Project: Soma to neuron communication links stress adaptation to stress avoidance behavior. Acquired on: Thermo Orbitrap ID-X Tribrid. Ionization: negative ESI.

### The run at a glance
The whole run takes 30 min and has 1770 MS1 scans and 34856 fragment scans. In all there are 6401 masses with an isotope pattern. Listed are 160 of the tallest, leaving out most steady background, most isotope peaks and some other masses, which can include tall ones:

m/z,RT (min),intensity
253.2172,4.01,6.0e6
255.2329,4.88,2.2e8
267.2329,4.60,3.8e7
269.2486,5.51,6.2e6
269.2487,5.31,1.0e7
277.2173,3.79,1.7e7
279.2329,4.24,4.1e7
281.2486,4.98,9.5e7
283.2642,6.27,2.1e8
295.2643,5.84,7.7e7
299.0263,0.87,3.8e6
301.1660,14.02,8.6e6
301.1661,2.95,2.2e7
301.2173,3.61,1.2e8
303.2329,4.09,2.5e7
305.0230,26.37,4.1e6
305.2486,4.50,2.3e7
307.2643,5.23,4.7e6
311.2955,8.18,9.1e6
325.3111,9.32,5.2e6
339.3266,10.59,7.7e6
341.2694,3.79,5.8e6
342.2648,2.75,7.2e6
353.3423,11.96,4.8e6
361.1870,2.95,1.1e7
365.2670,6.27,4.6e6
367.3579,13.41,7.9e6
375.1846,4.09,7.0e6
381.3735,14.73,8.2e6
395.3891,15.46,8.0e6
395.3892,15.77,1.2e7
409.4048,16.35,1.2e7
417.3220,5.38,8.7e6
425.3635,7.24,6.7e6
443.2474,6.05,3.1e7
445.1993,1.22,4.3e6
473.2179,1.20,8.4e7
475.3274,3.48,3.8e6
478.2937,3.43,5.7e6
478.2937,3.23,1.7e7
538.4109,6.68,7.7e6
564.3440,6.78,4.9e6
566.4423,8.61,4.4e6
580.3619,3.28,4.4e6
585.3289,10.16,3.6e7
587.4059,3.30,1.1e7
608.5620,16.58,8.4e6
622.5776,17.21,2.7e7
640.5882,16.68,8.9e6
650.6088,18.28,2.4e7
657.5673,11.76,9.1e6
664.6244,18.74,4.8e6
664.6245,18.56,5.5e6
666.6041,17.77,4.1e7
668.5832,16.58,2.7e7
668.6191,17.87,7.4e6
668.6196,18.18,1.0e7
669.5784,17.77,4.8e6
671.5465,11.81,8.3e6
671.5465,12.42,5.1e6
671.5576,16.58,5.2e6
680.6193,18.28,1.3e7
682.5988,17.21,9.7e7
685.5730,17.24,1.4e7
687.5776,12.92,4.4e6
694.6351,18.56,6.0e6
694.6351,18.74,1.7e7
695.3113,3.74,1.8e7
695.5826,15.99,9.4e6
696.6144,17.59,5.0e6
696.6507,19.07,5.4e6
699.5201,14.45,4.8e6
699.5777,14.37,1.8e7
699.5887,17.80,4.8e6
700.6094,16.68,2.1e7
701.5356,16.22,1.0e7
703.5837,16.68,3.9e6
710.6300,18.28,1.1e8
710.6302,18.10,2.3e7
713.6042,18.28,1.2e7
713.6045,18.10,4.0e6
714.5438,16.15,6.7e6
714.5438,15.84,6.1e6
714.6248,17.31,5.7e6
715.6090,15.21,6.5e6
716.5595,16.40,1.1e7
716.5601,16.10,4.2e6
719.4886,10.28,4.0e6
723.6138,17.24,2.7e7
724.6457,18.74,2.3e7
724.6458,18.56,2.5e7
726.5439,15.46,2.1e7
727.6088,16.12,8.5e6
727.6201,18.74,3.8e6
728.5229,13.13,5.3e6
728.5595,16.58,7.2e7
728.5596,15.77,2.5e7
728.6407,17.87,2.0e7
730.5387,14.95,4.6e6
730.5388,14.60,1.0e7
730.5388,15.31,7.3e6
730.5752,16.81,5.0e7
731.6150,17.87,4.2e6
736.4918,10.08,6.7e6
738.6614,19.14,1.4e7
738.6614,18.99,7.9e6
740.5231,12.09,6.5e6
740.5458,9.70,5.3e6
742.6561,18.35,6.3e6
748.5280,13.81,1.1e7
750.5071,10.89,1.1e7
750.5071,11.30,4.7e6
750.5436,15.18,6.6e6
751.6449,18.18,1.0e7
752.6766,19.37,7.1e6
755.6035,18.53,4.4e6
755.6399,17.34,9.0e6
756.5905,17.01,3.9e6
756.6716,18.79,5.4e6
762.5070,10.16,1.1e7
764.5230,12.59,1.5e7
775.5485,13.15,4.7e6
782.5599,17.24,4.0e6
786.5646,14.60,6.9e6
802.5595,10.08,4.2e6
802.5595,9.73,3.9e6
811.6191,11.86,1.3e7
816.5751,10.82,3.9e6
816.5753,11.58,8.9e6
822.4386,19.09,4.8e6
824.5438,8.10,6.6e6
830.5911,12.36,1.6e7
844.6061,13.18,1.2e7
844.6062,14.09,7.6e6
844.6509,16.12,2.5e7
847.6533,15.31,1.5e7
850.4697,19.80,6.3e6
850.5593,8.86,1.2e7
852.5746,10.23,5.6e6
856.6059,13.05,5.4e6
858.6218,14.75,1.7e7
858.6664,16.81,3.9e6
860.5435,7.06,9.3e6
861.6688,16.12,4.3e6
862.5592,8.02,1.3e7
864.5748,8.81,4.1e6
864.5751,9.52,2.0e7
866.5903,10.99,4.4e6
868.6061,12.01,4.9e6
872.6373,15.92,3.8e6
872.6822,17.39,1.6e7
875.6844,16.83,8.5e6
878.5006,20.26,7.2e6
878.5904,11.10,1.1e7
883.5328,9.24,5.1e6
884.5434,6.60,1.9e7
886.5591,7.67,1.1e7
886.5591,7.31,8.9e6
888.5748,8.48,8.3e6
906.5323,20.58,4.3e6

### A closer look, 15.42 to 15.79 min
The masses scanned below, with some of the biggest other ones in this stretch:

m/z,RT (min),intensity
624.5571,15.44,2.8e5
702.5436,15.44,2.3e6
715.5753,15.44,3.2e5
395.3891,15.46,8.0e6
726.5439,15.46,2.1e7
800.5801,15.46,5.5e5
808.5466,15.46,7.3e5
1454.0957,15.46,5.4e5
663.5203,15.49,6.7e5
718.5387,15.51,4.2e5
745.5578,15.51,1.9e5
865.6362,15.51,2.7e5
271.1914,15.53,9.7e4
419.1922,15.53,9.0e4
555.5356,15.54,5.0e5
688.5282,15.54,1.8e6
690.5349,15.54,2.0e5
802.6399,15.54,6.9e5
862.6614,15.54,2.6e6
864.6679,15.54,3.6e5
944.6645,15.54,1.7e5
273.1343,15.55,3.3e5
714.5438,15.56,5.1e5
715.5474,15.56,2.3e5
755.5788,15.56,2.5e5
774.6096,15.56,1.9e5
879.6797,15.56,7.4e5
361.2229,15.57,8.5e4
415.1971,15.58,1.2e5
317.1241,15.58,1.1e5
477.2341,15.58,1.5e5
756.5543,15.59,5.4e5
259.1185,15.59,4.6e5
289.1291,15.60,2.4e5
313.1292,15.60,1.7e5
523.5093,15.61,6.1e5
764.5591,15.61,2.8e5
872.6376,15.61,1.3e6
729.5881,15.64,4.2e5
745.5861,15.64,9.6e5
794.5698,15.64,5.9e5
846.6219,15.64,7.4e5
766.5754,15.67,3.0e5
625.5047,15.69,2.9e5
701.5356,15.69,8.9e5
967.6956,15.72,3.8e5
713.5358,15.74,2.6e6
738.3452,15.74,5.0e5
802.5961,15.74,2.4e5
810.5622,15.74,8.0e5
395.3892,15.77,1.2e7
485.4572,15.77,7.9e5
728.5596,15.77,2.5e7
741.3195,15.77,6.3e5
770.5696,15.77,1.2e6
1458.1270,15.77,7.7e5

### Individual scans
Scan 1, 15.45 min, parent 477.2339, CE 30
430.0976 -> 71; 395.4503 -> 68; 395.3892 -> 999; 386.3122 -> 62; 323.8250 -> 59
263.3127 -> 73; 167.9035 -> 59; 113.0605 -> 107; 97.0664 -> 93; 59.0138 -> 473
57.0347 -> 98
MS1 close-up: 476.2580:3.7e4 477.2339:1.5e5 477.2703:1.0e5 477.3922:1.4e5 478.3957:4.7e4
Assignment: Tentative composition C22H37O11-. This scan alone may not settle the call. Some main peaks are unassigned, so the spectrum may be mixed. The spectrum may be mixed.

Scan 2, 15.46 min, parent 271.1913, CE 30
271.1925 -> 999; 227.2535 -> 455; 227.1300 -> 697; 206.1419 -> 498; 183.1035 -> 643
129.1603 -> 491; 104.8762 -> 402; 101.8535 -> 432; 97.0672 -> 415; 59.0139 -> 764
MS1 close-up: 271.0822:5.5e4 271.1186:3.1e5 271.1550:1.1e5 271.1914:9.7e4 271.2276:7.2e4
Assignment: Tentative composition C15H27O4-. The spectrum may be mixed.

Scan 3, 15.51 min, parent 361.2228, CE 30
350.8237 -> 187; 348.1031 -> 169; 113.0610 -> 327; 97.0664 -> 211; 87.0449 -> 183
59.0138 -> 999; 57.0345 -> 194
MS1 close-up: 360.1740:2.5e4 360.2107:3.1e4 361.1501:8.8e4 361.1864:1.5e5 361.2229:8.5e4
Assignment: Composition C18H33O7-; not identified further. Estimated probability 0.99.
Annotated peaks: 113.0610 C6H9O2-; 97.0664 C6H9O-; 87.0449 C4H7O2-; 59.0138 C2H3O2-; 57.0345 C3H5O-

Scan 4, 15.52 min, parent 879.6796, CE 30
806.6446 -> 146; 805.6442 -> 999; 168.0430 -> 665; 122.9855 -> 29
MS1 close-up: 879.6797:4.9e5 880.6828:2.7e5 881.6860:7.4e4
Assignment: Tentatively the lipid SM 40:0;O4 (C45H93N2O8P, [M+CH3COO]-). Estimated probability 0.75.
Annotated peaks: 805.6442 C44H90N2O8P-; 168.0430 C4H11NO4P-

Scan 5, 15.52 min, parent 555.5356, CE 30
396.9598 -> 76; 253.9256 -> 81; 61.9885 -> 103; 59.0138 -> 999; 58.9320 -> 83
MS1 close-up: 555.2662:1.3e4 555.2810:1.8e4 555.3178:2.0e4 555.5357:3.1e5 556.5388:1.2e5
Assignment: Tentative composition C35H71O4-. Estimated probability 0.81.
Annotated peaks: 59.0138 C2H3O2-

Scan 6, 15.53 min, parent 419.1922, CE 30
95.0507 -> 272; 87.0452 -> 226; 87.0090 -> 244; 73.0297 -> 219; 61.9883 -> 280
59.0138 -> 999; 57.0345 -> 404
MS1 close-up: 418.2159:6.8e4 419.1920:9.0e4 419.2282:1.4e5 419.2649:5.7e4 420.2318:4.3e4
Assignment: Composition C19H31O10-; not identified further. Estimated probability 0.92.
Annotated peaks: 95.0507 C6H7O-; 87.0452 C4H7O2-; 87.0090 C3H3O3-; 73.0297 C3H5O2-; 59.0138 C2H3O2-; 57.0345 C3H5O-

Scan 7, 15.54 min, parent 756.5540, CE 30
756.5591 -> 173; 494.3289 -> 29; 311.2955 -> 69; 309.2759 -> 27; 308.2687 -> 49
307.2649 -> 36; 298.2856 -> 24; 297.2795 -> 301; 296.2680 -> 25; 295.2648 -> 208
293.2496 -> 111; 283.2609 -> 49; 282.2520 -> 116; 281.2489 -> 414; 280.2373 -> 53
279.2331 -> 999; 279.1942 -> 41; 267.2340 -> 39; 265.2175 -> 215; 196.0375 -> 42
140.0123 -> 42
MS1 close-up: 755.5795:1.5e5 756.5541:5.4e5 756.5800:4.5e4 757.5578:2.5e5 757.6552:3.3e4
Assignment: Level 3: PE 37:2 | C42H80NO8P | [M-H]-. Only the total of carbons and double bonds is known.
Annotated peaks: 756.5591 C42H79NO8P- (precursor); 311.2955 C20H39O2-; 297.2795 C19H37O2-; 295.2648 C19H35O2-; 293.2496 C19H33O2-; 281.2489 C18H33O2-; 279.2331 C18H31O2-; 265.2175 C17H29O2-; 196.0375 C5H11NO5P-; 140.0123 C2H7NO4P-

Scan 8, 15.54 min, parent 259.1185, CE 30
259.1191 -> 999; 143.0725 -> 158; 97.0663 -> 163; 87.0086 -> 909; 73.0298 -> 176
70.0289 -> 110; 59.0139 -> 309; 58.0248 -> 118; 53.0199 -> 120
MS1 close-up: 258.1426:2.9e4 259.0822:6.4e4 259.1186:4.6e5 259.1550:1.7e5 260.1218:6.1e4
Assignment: Composition C12H19O6-; not identified further. Estimated probability 0.99.
Annotated peaks: 259.1191 C12H19O6- (precursor); 97.0663 C6H9O-; 87.0086 C3H3O3-; 73.0298 C3H5O2-; 59.0139 C2H3O2-

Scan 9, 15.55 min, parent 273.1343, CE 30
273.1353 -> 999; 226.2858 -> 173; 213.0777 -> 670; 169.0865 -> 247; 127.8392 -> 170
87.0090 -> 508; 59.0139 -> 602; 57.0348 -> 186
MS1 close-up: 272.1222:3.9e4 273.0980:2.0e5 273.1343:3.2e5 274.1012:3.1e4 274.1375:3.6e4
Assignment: Composition C13H21O6-; not identified further. Estimated probability 1.00.
Annotated peaks: 273.1353 C13H21O6- (precursor); 213.0777 C10H13O5-; 169.0865 C9H13O3-; 87.0090 C3H3O3-; 59.0139 C2H3O2-; 57.0348 C3H5O-

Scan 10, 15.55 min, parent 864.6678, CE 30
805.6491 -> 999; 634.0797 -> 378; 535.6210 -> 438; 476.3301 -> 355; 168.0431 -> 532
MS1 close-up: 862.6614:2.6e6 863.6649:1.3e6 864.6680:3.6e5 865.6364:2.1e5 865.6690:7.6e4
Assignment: Tentative composition C47H92NO12-. What was isolated is the M+2 isotope of that ion.

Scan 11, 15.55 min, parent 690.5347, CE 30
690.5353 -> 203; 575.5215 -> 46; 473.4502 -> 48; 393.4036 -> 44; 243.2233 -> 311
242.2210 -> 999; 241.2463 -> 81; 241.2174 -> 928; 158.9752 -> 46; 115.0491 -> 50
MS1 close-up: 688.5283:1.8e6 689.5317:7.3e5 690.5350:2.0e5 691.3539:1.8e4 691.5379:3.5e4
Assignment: Tentative composition C38H75NO7P-. What was isolated is the M+2 isotope of that ion.

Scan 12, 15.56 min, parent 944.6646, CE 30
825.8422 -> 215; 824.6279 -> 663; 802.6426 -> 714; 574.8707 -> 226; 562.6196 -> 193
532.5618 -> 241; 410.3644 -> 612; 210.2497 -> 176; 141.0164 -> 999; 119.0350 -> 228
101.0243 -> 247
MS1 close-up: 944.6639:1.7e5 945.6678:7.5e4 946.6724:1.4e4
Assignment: No formula scored well. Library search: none.

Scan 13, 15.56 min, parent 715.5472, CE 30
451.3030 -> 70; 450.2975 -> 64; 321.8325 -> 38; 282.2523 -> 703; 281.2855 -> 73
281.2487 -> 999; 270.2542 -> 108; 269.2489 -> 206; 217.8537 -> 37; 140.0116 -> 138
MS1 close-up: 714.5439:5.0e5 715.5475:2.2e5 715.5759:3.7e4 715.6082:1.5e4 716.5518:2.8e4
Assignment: Tentative composition C40H77NO7P-.

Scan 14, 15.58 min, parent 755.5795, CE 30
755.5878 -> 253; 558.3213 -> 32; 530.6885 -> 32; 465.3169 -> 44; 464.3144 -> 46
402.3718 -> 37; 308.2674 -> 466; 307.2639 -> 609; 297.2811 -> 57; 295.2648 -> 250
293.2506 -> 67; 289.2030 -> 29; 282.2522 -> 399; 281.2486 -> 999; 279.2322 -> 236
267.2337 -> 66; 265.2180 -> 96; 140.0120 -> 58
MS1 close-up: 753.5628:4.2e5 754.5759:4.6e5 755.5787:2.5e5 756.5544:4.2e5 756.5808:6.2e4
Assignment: Probably PE O-38:3, C43H82NO7P, as [M-H]-. What was isolated is the M+1 isotope of that ion. Estimated probability 0.75.

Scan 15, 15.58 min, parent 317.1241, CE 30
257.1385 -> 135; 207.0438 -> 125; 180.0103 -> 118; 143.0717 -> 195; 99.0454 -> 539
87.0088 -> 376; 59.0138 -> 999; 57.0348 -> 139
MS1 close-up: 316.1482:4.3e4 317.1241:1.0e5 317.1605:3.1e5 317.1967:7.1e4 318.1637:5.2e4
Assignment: Tentative composition C14H21O8-. Estimated probability 0.57. The spectrum may be mixed.
Annotated peaks: 143.0717 C7H11O3-; 99.0454 C5H7O2-; 87.0088 C3H3O3-; 59.0138 C2H3O2-; 57.0348 C3H5O-

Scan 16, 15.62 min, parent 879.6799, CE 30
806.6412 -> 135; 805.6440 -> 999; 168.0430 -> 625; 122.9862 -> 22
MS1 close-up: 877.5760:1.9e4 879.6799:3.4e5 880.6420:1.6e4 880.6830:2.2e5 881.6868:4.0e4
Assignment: Tentatively the lipid SM 40:0;O4 (C45H93N2O8P, [M+CH3COO]-). Estimated probability 0.75.
Annotated peaks: 805.6440 C44H90N2O8P-; 168.0430 C4H11NO4P-

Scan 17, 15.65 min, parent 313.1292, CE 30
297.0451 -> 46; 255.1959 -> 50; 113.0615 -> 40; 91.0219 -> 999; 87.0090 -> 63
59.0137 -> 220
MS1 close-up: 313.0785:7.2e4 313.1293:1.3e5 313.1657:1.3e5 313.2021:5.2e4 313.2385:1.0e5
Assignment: Tentative composition C15H21O7-. This scan alone may not settle the call. Some main peaks are unassigned, so the spectrum may be mixed. The spectrum may be mixed.

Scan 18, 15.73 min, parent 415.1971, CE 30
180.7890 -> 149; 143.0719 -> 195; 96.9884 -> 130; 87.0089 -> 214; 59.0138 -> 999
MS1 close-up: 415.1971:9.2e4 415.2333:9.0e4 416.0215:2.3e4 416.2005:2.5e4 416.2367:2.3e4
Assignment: Tentative composition C20H31O9-. Estimated probability 0.71. The spectrum may be mixed.
Annotated peaks: 143.0719 C7H11O3-; 87.0089 C3H3O3-; 59.0138 C2H3O2-

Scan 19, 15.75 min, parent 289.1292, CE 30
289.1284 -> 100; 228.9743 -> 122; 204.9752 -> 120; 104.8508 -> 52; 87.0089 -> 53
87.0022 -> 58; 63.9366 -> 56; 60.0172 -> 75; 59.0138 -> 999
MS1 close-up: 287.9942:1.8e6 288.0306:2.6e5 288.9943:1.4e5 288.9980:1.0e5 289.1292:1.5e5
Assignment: Tentative composition C13H21O7-. This scan alone may not settle the call. Estimated probability 0.88. The spectrum may be mixed.
Annotated peaks: 289.1284 C13H21O7- (precursor); 87.0089 C3H3O3-; 59.0138 C2H3O2-

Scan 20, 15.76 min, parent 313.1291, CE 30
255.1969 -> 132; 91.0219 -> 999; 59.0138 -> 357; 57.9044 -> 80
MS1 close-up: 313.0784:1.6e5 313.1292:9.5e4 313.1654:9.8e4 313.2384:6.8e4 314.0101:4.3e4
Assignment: Composition C15H21O7-; not identified further. Another ion of the same compound would help confirm this. Some main peaks are unassigned, so the spectrum may be mixed. The spectrum may be mixed.

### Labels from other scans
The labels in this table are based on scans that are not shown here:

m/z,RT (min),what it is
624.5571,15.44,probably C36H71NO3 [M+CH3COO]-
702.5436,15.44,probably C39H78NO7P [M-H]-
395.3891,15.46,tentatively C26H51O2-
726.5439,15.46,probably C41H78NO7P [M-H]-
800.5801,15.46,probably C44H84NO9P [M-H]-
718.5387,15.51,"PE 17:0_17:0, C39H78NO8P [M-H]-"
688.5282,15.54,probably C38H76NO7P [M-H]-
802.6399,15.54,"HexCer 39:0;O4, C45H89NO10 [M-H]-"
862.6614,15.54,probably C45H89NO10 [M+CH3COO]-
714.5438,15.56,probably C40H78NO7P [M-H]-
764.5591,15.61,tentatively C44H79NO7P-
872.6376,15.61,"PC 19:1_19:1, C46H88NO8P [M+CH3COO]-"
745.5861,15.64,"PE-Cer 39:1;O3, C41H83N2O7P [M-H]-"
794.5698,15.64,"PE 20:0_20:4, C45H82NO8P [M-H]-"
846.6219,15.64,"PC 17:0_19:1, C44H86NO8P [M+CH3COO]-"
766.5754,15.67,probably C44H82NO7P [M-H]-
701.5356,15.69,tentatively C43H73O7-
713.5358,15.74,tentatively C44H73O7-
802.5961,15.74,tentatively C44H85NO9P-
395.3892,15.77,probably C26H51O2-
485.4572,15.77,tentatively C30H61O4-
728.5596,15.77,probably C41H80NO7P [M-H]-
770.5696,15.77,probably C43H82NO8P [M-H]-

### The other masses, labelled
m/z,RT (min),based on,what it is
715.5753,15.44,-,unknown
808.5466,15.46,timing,probably [M-H+CH3COONa]- of the molecule that gives 726.5439 (C41H78NO7P)
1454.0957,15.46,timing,probably [2M-H]- of the molecule that gives 726.5439 (C41H78NO7P)
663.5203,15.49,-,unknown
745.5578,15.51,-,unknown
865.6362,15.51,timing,probably [M+NO3]- of the molecule that gives 802.6399 (HexCer 39:0;O4)
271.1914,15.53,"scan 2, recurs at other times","tentatively C15H27O4- (the spectrum may be mixed) (perhaps background, or a peak's tail)"
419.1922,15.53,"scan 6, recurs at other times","C19H31O10- (perhaps background, or a peak's tail)"
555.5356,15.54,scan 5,tentatively C35H71O4-
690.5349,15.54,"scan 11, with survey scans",probably an isotope peak of 688.5282
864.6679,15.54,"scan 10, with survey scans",probably an isotope peak of 862.6614
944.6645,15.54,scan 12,unknown
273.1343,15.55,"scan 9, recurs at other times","C13H21O6- (perhaps background, or a peak's tail)"
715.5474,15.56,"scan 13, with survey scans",probably an isotope peak of 714.5438
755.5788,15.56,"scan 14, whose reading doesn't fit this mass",unknown
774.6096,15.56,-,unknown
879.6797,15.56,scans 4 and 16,"tentatively SM 40:0;O4, C45H93N2O8P [M+CH3COO]-"
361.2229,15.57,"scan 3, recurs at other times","C18H33O7- (perhaps background, or a peak's tail)"
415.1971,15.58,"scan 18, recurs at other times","tentatively C20H31O9- (the spectrum may be mixed) (perhaps background, or a peak's tail)"
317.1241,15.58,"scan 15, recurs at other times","tentatively C14H21O8- (the spectrum may be mixed) (perhaps background, or a peak's tail)"
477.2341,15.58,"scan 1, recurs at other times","tentatively C22H37O11- (the spectrum may be mixed) (perhaps background, or a peak's tail)"
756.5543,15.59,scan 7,"PE 37:2, C42H80NO8P [M-H]-"
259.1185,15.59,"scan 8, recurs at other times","C12H19O6- (perhaps background, or a peak's tail)"
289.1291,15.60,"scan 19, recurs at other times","tentatively C13H21O7- (the spectrum may be mixed) (perhaps background, or a peak's tail)"
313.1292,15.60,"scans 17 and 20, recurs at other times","tentatively C15H21O7- (the spectrum may be mixed) (perhaps background, or a peak's tail)"
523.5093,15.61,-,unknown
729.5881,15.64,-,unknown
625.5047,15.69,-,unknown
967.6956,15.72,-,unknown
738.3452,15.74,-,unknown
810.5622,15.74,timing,probably [M-H+CH3COONa]- of the molecule that gives 728.5596 (C41H80NO7P)
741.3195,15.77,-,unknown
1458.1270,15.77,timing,probably [2M-H]- of the molecule that gives 728.5596 (C41H80NO7P)

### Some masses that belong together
- At 15.46 min, 3 masses probably come from one molecule, C41H78NO7P: 726.5439 [M-H]-, 808.5466 [M-H+CH3COONa]- and 1454.0957 [2M-H]-.
- At 15.54 min, 2 masses probably come from one molecule, HexCer 39:0;O4 (C45H89NO10): 802.6399 [M-H]- and 865.6362 [M+NO3]-.
- At 15.77 min, 3 masses probably come from one molecule, C41H80NO7P: 728.5596 [M-H]-, 810.5622 [M-H+CH3COONa]- and 1458.1270 [2M-H]-.